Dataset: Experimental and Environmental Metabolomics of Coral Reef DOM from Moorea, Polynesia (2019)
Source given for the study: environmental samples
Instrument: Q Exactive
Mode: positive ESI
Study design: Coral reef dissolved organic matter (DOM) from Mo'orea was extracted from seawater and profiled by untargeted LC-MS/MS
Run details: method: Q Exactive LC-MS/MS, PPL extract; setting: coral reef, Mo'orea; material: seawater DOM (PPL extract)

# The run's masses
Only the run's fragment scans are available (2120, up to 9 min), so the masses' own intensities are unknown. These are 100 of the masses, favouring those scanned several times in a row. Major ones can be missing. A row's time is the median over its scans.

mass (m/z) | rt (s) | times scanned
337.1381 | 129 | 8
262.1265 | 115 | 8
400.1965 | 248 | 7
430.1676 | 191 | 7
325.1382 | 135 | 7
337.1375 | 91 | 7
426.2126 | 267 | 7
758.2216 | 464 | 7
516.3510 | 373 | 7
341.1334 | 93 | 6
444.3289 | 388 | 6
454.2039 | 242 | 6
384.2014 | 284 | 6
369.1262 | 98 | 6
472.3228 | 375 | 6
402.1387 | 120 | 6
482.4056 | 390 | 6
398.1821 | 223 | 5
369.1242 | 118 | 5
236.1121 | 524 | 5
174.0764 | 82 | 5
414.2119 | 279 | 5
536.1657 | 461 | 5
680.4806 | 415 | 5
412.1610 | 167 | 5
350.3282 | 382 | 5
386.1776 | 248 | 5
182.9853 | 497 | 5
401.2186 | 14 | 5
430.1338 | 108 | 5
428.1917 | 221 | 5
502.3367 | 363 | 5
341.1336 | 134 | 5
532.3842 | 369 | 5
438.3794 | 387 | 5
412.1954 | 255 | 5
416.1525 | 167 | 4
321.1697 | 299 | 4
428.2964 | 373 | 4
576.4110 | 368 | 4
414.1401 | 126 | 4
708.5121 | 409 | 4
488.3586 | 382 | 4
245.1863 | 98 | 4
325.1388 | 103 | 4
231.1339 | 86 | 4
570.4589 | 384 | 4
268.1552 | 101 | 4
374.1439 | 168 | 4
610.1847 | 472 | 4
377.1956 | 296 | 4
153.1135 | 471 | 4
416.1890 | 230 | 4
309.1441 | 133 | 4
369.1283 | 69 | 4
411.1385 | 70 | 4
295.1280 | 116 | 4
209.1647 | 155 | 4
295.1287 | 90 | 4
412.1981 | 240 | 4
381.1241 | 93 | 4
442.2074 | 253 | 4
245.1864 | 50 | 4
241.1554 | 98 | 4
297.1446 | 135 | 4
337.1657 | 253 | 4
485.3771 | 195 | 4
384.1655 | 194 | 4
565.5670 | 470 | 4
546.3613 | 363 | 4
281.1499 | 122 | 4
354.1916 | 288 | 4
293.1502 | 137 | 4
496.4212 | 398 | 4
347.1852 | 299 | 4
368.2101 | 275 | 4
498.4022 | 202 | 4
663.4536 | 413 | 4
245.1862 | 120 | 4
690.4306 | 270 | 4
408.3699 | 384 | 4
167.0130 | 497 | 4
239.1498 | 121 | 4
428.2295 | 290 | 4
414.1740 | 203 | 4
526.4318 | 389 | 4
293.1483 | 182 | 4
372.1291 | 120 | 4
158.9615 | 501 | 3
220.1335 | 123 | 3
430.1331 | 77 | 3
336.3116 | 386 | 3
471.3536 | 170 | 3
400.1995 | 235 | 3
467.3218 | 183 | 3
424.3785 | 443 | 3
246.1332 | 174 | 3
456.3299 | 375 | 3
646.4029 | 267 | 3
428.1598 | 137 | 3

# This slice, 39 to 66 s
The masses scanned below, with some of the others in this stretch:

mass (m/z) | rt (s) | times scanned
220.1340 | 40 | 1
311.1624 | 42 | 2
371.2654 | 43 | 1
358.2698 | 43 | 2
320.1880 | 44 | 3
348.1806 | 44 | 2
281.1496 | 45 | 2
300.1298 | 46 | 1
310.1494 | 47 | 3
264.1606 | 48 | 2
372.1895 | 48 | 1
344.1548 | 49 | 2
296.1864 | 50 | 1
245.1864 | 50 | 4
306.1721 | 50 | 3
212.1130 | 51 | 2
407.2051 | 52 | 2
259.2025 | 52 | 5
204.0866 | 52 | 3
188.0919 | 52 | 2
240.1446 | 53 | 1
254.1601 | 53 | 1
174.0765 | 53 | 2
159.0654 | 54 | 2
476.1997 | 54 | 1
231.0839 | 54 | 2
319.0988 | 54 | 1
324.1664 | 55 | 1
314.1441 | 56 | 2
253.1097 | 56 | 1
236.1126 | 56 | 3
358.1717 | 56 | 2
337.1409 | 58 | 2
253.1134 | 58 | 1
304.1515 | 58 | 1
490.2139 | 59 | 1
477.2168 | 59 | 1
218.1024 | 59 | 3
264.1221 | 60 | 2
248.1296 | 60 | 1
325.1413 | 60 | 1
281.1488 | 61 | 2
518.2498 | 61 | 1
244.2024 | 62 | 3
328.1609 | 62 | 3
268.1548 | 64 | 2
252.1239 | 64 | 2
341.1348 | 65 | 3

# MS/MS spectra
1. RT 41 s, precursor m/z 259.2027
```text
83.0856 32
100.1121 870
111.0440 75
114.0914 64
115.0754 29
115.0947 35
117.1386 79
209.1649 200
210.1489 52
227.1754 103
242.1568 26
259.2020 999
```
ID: [M+H]+ of C13H26N2O3; a weak lead is 7-(6-aminohexylamino)-7-oxoheptanoic acid, NCCCCCCNC(=O)CCCCCC(=O)O or something close to it. Estimated probability 0.52. Likely class: Fatty Acyls.
Fragment ions:
- 259.2020 C13H27N2O3+ (precursor)
- 227.1754 C12H23N2O2+ (CH4O lost)
- 210.1489 C12H20NO2+
- 209.1649 C12H21N2O+
- 117.1386 C6H17N2+ (C7H10O3 lost)
- 114.0914 C6H12NO+ (C7H15NO2 lost)
- 111.0440 C6H7O2+
- 100.1121 C6H14N+ (C7H13NO3 lost)

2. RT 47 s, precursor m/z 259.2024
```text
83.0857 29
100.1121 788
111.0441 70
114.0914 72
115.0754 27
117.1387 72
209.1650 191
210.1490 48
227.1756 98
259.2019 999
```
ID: [M+H]+ of C13H26N2O3; a weak lead is 7-(6-aminohexylamino)-7-oxoheptanoic acid, NCCCCCCNC(=O)CCCCCC(=O)O or something close to it. Estimated probability 0.52.
Fragment ions:
- 259.2019 C13H27N2O3+ (precursor)
- 227.1756 C12H23N2O2+ (CH4O lost)
- 210.1490 C12H20NO2+
- 209.1650 C12H21N2O+
- 117.1387 C6H17N2+ (C7H10O3 lost)
- 114.0914 C6H12NO+ (C7H15NO2 lost)
- 111.0441 C6H7O2+
- 100.1121 C6H14N+ (C7H13NO3 lost)

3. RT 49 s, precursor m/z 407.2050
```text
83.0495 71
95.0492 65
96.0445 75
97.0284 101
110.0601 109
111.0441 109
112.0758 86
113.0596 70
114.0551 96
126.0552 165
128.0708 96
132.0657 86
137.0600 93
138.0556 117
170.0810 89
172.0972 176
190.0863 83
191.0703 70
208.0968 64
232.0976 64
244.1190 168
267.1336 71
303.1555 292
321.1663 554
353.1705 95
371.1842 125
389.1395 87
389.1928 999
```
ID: Precursor loses 2 H2O to 371.1842. By mass alone: 172.0972 C8H14NO3+, 138.0556 C7H8NO2+, 132.0657 C5H10NO3+, 128.0708 C6H10NO2+, 126.0552 C6H8NO2+, 114.0551 C5H8NO2+, 112.0758 C6H10NO+, 111.0441 C6H7O2+, 110.0601 C6H8NO+, 97.0284 C5H5O2+, 96.0445 C5H6NO+, 95.0492 C6H7O+, 83.0495 C5H7O+.

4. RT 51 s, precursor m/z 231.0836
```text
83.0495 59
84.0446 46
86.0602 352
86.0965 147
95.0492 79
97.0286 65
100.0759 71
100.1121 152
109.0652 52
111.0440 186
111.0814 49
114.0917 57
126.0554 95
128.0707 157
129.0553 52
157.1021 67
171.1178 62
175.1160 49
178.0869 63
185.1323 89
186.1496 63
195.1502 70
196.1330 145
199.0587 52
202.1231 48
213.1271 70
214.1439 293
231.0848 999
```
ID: By mass alone: 157.1021 C12H13+, 128.0707 C6H10NO2+, 100.0759 C5H10NO+, 95.0492 C6H7O+, 86.0602 C4H8NO+, 84.0446 C4H6NO+.

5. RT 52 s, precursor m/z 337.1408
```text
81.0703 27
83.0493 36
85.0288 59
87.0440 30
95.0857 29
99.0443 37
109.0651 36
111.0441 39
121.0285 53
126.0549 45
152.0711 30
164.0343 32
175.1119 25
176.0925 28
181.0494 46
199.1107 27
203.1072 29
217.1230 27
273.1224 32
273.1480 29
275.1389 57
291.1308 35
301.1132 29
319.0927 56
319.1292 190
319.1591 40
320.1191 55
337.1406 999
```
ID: Precursor loses H2O to 319.1292. By mass alone: 152.0711 C8H10NO2+, 111.0441 C6H7O2+, 109.0651 C7H9O+, 99.0443 C5H7O2+, 95.0857 C7H11+, 87.0440 C4H7O2+, 85.0288 C4H5O2+, 83.0493 C5H7O+, 81.0703 C6H9+. Ranked ion formulas (unconfirmed): C16H21N2O6+, score 0.25.

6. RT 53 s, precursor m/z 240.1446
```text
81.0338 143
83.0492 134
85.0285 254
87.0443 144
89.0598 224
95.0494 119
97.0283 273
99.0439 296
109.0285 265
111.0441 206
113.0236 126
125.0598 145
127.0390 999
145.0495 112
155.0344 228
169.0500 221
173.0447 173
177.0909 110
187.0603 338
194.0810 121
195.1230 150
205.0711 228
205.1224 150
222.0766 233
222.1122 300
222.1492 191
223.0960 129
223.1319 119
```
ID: Ion formula probably C9H22NO6+. The call may need more than this one scan. Estimated probability 0.72.
Fragment ions:
- 195.1230 C8H19O5+ (CH3NO lost)
- 145.0495 C6H9O4+
- 127.0390 C6H7O3+
- 125.0598 C7H9O2+
- 113.0236 C5H5O3+
- 111.0441 C6H7O2+
- 109.0285 C6H5O2+
- 99.0439 C5H7O2+
- 97.0283 C5H5O2+
- 95.0494 C6H7O+
- 89.0598 C4H9O2+ (C5H13NO4 lost)
- 87.0443 C4H7O2+
- 85.0285 C4H5O2+
- 83.0492 C5H7O+
- 81.0338 C5H5O+

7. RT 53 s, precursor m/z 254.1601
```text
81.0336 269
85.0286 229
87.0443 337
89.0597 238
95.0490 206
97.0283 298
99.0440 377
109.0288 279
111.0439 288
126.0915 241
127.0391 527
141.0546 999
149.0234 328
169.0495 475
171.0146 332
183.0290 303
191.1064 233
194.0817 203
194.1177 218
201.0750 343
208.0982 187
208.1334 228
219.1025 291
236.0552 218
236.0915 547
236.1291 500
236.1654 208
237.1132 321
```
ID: Ion formula probably C10H24NO6+. This ion alone may not settle the call.

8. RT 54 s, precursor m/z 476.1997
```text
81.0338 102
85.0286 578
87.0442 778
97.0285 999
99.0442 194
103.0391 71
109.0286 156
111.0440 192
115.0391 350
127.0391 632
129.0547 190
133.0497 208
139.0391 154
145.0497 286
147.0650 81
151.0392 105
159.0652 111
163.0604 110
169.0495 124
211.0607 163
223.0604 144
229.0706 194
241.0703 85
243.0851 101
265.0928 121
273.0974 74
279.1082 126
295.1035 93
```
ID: By mass alone: 139.0391 C7H7O3+, 129.0547 C6H9O3+, 127.0391 C6H7O3+, 115.0391 C5H7O3+, 111.0440 C6H7O2+, 109.0286 C6H5O2+, 103.0391 C4H7O3+, 99.0442 C5H7O2+, 97.0285 C5H5O2+, 87.0442 C4H7O2+, 85.0286 C4H5O2+, 81.0338 C5H5O+.

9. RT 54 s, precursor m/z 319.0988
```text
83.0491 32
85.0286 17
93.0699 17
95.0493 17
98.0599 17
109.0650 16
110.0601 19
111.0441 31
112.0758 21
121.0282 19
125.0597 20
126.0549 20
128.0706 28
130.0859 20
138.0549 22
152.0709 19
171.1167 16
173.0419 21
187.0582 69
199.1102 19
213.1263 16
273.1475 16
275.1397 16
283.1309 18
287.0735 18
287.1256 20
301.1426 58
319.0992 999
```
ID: Ion formula probably C11H20NaO9+. This ion alone may not settle the call.

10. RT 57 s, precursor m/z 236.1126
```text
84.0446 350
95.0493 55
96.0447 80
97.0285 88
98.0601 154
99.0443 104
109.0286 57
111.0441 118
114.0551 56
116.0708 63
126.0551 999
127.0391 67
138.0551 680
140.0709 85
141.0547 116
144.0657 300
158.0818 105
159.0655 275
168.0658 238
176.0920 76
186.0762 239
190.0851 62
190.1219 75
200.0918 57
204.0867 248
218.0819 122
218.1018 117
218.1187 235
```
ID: [M+H]+ of C9H17NO6; probably Methyl 2-acetamido-2-deoxy-glucopyranoside, COC1OC(CO)C(O)C(O)C1NC(C)=O or a near isomer. Estimated probability 0.75.
Fragment ions:
- 218.1018 C9H16NO5+ (H2O lost)
- 204.0867 C8H14NO5+ (CH4O lost)
- 200.0918 C9H14NO4+ (2 H2O lost)
- 186.0762 C8H12NO4+
- 176.0920 C7H14NO4+ (C2H4O2 lost)
- 168.0658 C8H10NO3+
- 159.0655 C7H11O4+ (C2H7NO2 lost)
- 158.0818 C7H12NO3+ (C2H6O3 lost)
- 144.0657 C6H10NO3+ (C3H8O3 lost)
- 141.0547 C7H9O3+
- 140.0709 C7H10NO2+
- 138.0551 C7H8NO2+
- 127.0391 C6H7O3+
- 126.0551 C6H8NO2+
- 116.0708 C5H10NO2+ (C4H8O4 lost)
- 114.0551 C5H8NO2+ (C4H10O4 lost)
- 111.0441 C6H7O2+
- 109.0286 C6H5O2+
- 99.0443 C5H7O2+ (C4H11NO4 lost)
- 98.0601 C5H8NO+ (C4H10O5 lost)
- 97.0285 C5H5O2+
- 96.0447 C5H6NO+
- 95.0493 C6H7O+
- 84.0446 C4H6NO+ (C5H12O5 lost)

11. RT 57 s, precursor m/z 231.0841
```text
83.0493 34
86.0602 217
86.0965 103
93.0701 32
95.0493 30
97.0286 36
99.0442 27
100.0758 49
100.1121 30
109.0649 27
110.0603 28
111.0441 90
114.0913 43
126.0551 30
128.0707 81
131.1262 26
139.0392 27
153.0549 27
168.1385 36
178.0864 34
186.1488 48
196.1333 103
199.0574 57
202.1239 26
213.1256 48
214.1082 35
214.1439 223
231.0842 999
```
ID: Precursor loses CH4O to 199.0574. By mass alone: 128.0707 C6H10NO2+, 126.0551 C6H8NO2+, 110.0603 C6H8NO+, 100.0758 C5H10NO+, 95.0493 C6H7O+, 93.0701 C7H9+, 86.0602 C4H8NO+.

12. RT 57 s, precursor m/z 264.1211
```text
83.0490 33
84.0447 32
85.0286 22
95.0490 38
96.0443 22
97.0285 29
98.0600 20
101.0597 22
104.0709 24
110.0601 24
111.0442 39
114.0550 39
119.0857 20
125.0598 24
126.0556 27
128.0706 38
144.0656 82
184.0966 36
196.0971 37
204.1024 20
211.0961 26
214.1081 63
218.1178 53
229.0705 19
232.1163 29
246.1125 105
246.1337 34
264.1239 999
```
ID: Ion formula probably C14H18NO4+. Estimated probability 0.79.
Fragment ions:
- 264.1239 C14H18NO4+ (precursor)
- 246.1125 C14H16NO3+ (H2O lost)
- 218.1178 C13H16NO2+ (CH2O2 lost)
- 214.1081 C10H16NO4+ (C4H2 lost)
- 211.0961 C11H15O4+ (C3H3N lost)
- 204.1024 C12H14NO2+ (C2H4O2 lost)
- 196.0971 C10H14NO3+ (C4H4O lost)
- 184.0966 C9H14NO3+ (C5H4O lost)
- 144.0656 C6H10NO3+ (C8H8O lost)
- 128.0706 C6H10NO2+ (C8H8O2 lost)
- 126.0556 C6H8NO2+ (C8H10O2 lost)
- 125.0598 C7H9O2+ (C7H9NO2 lost)
- 119.0857 C9H11+ (C5H7NO4 lost)
- 114.0550 C5H8NO2+ (C9H10O2 lost)
- 111.0442 C6H7O2+ (C8H11NO2 lost)
- 110.0601 C6H8NO+ (C8H10O3 lost)
- 104.0709 C4H10NO2+ (C10H8O2 lost)
- 101.0597 C5H9O2+ (C9H9NO2 lost)
- 98.0600 C5H8NO+ (C9H10O3 lost)
- 97.0285 C5H5O2+ (C9H13NO2 lost)
- 96.0443 C5H6NO+ (C9H12O3 lost)
- 95.0490 C6H7O+ (C8H11NO3 lost)
- 85.0286 C4H5O2+ (C10H13NO2 lost)
- 84.0447 C4H6NO+ (C10H12O3 lost)
- 83.0490 C5H7O+ (C9H11NO3 lost)

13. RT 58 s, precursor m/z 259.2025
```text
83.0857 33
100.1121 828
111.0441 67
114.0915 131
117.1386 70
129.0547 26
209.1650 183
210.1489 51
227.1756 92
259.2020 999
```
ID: [M+H]+ of C13H26N2O3; a weak lead is 7-(6-aminohexylamino)-7-oxoheptanoic acid, NCCCCCCNC(=O)CCCCCC(=O)O or something close to it. Estimated probability 0.52.
Fragment ions:
- 259.2020 C13H27N2O3+ (precursor)
- 227.1756 C12H23N2O2+ (CH4O lost)
- 210.1489 C12H20NO2+
- 209.1650 C12H21N2O+
- 117.1386 C6H17N2+ (C7H10O3 lost)
- 114.0915 C6H12NO+ (C7H15NO2 lost)
- 111.0441 C6H7O2+
- 100.1121 C6H14N+ (C7H13NO3 lost)

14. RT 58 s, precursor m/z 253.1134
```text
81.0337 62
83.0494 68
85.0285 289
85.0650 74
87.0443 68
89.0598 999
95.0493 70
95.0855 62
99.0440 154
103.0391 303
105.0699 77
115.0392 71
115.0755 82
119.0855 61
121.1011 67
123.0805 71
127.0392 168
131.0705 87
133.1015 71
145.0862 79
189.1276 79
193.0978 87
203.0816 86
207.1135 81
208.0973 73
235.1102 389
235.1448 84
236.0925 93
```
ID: No confident match or formula.

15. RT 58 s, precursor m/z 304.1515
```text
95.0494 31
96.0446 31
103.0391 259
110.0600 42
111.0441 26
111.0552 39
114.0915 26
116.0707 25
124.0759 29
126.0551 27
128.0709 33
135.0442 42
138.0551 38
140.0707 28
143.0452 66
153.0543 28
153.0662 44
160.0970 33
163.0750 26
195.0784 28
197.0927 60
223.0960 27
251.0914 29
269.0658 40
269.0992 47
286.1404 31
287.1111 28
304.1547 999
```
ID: Precursor loses H2O to 286.1404. By mass alone: 160.0970 C7H14NO3+, 153.0662 C7H9N2O2+, 143.0452 C5H7N2O3+, 140.0707 C7H10NO2+, 138.0551 C7H8NO2+, 128.0709 C6H10NO2+, 126.0551 C6H8NO2+, 124.0759 C7H10NO+, 116.0707 C5H10NO2+, 114.0915 C6H12NO+, 111.0552 C5H7N2O+, 111.0441 C6H7O2+, 110.0600 C6H8NO+, 103.0391 C4H7O3+, 96.0446 C5H6NO+, 95.0494 C6H7O+. Ranked ion formulas (unconfirmed): C12H22N3O6+, score 0.38.

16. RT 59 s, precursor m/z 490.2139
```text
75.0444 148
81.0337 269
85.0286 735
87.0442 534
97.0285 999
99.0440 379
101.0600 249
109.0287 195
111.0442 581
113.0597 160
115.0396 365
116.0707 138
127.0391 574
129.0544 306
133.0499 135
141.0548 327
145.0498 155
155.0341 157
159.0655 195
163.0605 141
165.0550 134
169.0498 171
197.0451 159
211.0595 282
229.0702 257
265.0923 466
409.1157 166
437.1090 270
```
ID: C18H36NO14+; most likely C18H32O14 as [M+NH4]+. No structure assigned. Estimated probability 0.99.
Fragment ions:
- 265.0923 C10H17O8+
- 229.0702 C10H13O6+
- 211.0595 C10H11O5+
- 197.0451 C9H9O5+
- 169.0498 C8H9O4+
- 165.0550 C9H9O3+
- 163.0605 C6H11O5+
- 159.0655 C7H11O4+
- 155.0341 C7H7O4+
- 145.0498 C6H9O4+
- 141.0548 C7H9O3+
- 133.0499 C5H9O4+
- 129.0544 C6H9O3+
- 127.0391 C6H7O3+
- 115.0396 C5H7O3+
- 113.0597 C6H9O2+
- 111.0442 C6H7O2+
- 109.0287 C6H5O2+
- 101.0600 C5H9O2+
- 99.0440 C5H7O2+
- 97.0285 C5H5O2+
- 87.0442 C4H7O2+
- 85.0286 C4H5O2+
- 81.0337 C5H5O+
- 75.0444 C3H7O2+

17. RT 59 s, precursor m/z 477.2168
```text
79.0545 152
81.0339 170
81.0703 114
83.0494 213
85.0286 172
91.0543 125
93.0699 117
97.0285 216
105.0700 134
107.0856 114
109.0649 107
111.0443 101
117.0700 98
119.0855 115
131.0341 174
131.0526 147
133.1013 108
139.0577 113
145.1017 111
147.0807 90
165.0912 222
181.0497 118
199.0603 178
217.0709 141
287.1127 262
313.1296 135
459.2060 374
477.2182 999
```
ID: Precursor loses H2O to 459.2060. Ranked ion formulas (unconfirmed): C22H39O7P2+, score 0.79. The first would be C22H38O7P2 as [M+H]+. Assuming C22H39O7P2+: peaks explained: 459.2060 C22H37O6P2+, 181.0497 C9H9O4+, 165.0912 C10H13O2+, 147.0807 C10H11O+, 145.1017 C11H13+, 133.1013 C10H13+, 131.0341 C5H7O4+, 119.0855 C9H11+, 117.0700 C9H9+, 111.0443 C6H7O2+, 109.0649 C7H9O+, 107.0856 C8H11+, 105.0700 C8H9+, 97.0285 C5H5O2+, 93.0699 C7H9+, 91.0543 C7H7+, 85.0286 C4H5O2+, 83.0494 C5H7O+, 81.0703 C6H9+, 81.0339 C5H5O+, 79.0545 C6H7+.

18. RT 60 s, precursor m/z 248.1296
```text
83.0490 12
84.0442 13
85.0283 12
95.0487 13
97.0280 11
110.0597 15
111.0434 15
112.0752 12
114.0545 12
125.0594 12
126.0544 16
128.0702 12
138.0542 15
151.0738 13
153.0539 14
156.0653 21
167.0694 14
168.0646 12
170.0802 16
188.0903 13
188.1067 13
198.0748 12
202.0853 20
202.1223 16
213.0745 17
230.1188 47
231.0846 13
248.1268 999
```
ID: Precursor loses H2O to 230.1188. By mass alone: 114.0545 C5H8NO2+, 85.0283 C4H5O2+, 84.0442 C4H6NO+. Often a marker: 84.0442 (glutamate or glutamine fragment); isomers are possible.

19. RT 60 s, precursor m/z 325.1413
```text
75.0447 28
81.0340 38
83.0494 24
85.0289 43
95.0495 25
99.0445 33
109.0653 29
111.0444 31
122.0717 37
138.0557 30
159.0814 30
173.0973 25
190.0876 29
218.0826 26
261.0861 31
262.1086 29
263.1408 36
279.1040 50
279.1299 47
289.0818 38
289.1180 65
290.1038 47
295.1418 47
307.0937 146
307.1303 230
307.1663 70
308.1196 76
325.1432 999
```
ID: Precursor loses H2O to 307.1303, H2O + NH3 to 290.1038. By mass alone: 138.0557 C7H8NO2+, 111.0444 C6H7O2+, 109.0653 C7H9O+, 99.0445 C5H7O2+, 95.0495 C6H7O+, 85.0289 C4H5O2+, 83.0494 C5H7O+, 81.0340 C5H5O+, 75.0447 C3H7O2+.

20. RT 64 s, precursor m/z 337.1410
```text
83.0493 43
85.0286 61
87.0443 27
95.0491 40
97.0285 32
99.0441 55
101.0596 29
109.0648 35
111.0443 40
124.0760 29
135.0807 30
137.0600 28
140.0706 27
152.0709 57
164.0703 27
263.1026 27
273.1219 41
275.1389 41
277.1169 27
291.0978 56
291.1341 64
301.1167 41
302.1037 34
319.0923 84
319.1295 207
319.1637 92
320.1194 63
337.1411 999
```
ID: Precursor loses H2O to 319.1295, H2O + NH3 to 302.1037. By mass alone: 152.0709 C8H10NO2+, 140.0706 C7H10NO2+, 135.0807 C9H11O+, 124.0760 C7H10NO+, 111.0443 C6H7O2+, 109.0648 C7H9O+, 99.0441 C5H7O2+, 97.0285 C5H5O2+, 95.0491 C6H7O+, 87.0443 C4H7O2+, 85.0286 C4H5O2+, 83.0493 C5H7O+.

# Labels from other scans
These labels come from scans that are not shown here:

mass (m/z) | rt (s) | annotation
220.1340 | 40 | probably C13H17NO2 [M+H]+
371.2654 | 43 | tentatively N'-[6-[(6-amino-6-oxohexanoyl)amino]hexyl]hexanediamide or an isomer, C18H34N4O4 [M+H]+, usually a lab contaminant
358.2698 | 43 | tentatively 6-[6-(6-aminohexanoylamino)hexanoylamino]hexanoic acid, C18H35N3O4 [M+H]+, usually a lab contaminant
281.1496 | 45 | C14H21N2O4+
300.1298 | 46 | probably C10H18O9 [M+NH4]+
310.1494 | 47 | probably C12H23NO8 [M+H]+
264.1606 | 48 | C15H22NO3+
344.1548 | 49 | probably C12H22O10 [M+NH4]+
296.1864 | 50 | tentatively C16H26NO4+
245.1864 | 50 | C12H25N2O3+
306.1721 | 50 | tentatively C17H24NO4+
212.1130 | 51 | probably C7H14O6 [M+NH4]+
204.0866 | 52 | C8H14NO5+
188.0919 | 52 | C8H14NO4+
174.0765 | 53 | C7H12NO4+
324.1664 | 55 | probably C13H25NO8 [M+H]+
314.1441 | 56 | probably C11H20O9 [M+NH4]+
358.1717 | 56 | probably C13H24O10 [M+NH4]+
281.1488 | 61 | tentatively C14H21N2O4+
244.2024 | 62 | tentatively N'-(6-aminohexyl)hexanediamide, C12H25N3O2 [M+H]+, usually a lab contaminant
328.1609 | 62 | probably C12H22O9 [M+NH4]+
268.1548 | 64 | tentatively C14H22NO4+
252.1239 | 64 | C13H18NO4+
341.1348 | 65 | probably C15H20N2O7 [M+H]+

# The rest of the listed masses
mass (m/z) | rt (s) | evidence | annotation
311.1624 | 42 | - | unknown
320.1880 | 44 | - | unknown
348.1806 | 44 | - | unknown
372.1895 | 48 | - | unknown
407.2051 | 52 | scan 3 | unknown
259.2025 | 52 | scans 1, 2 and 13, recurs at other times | tentatively 7-(6-aminohexylamino)-7-oxoheptanoic acid or an isomer, C13H26N2O3 [M+H]+, usually a lab contaminant (perhaps background, or a peak's tail)
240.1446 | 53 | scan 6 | tentatively C9H22NO6+
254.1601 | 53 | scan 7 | tentatively C10H24NO6+
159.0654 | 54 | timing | probably [M+H-2H2O]+ of the molecule that gives 212.1130 (C7H14O6)
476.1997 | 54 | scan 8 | unknown
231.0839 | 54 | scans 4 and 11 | unknown
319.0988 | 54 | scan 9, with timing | probably [M+Na]+ of the molecule that gives 314.1441 (C11H20O9)
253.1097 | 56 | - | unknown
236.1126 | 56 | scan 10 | likely Methyl 2-acetamido-2-deoxy-glucopyranoside or an isomer, C9H17NO6 [M+H]+
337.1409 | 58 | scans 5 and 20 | unknown
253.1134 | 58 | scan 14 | unknown
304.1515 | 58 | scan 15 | unknown
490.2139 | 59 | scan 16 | probably C18H32O14 [M+NH4]+
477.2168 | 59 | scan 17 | unknown
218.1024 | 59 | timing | probably [M+H-H2O]+ of the molecule that gives 236.1126 (likely Methyl 2-acetamido-2-deoxy-glucopyranoside or an isomer)
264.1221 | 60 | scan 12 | tentatively C14H18NO4+
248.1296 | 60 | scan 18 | unknown
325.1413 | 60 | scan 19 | unknown
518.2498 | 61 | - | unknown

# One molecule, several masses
- At 51 s, 2 masses probably come from one molecule, C7H14O6: 212.1130 [M+NH4]+ and 159.0654 [M+H-2H2O]+.
- At 56 s, 2 masses probably come from one molecule, C11H20O9: 314.1441 [M+NH4]+ and 319.0988 [M+Na]+.
- At 56 s, 2 masses probably come from one molecule, likely Methyl 2-acetamido-2-deoxy-glucopyranoside or an isomer (C9H17NO6): 236.1126 [M+H]+ and 218.1024 [M+H-H2O]+.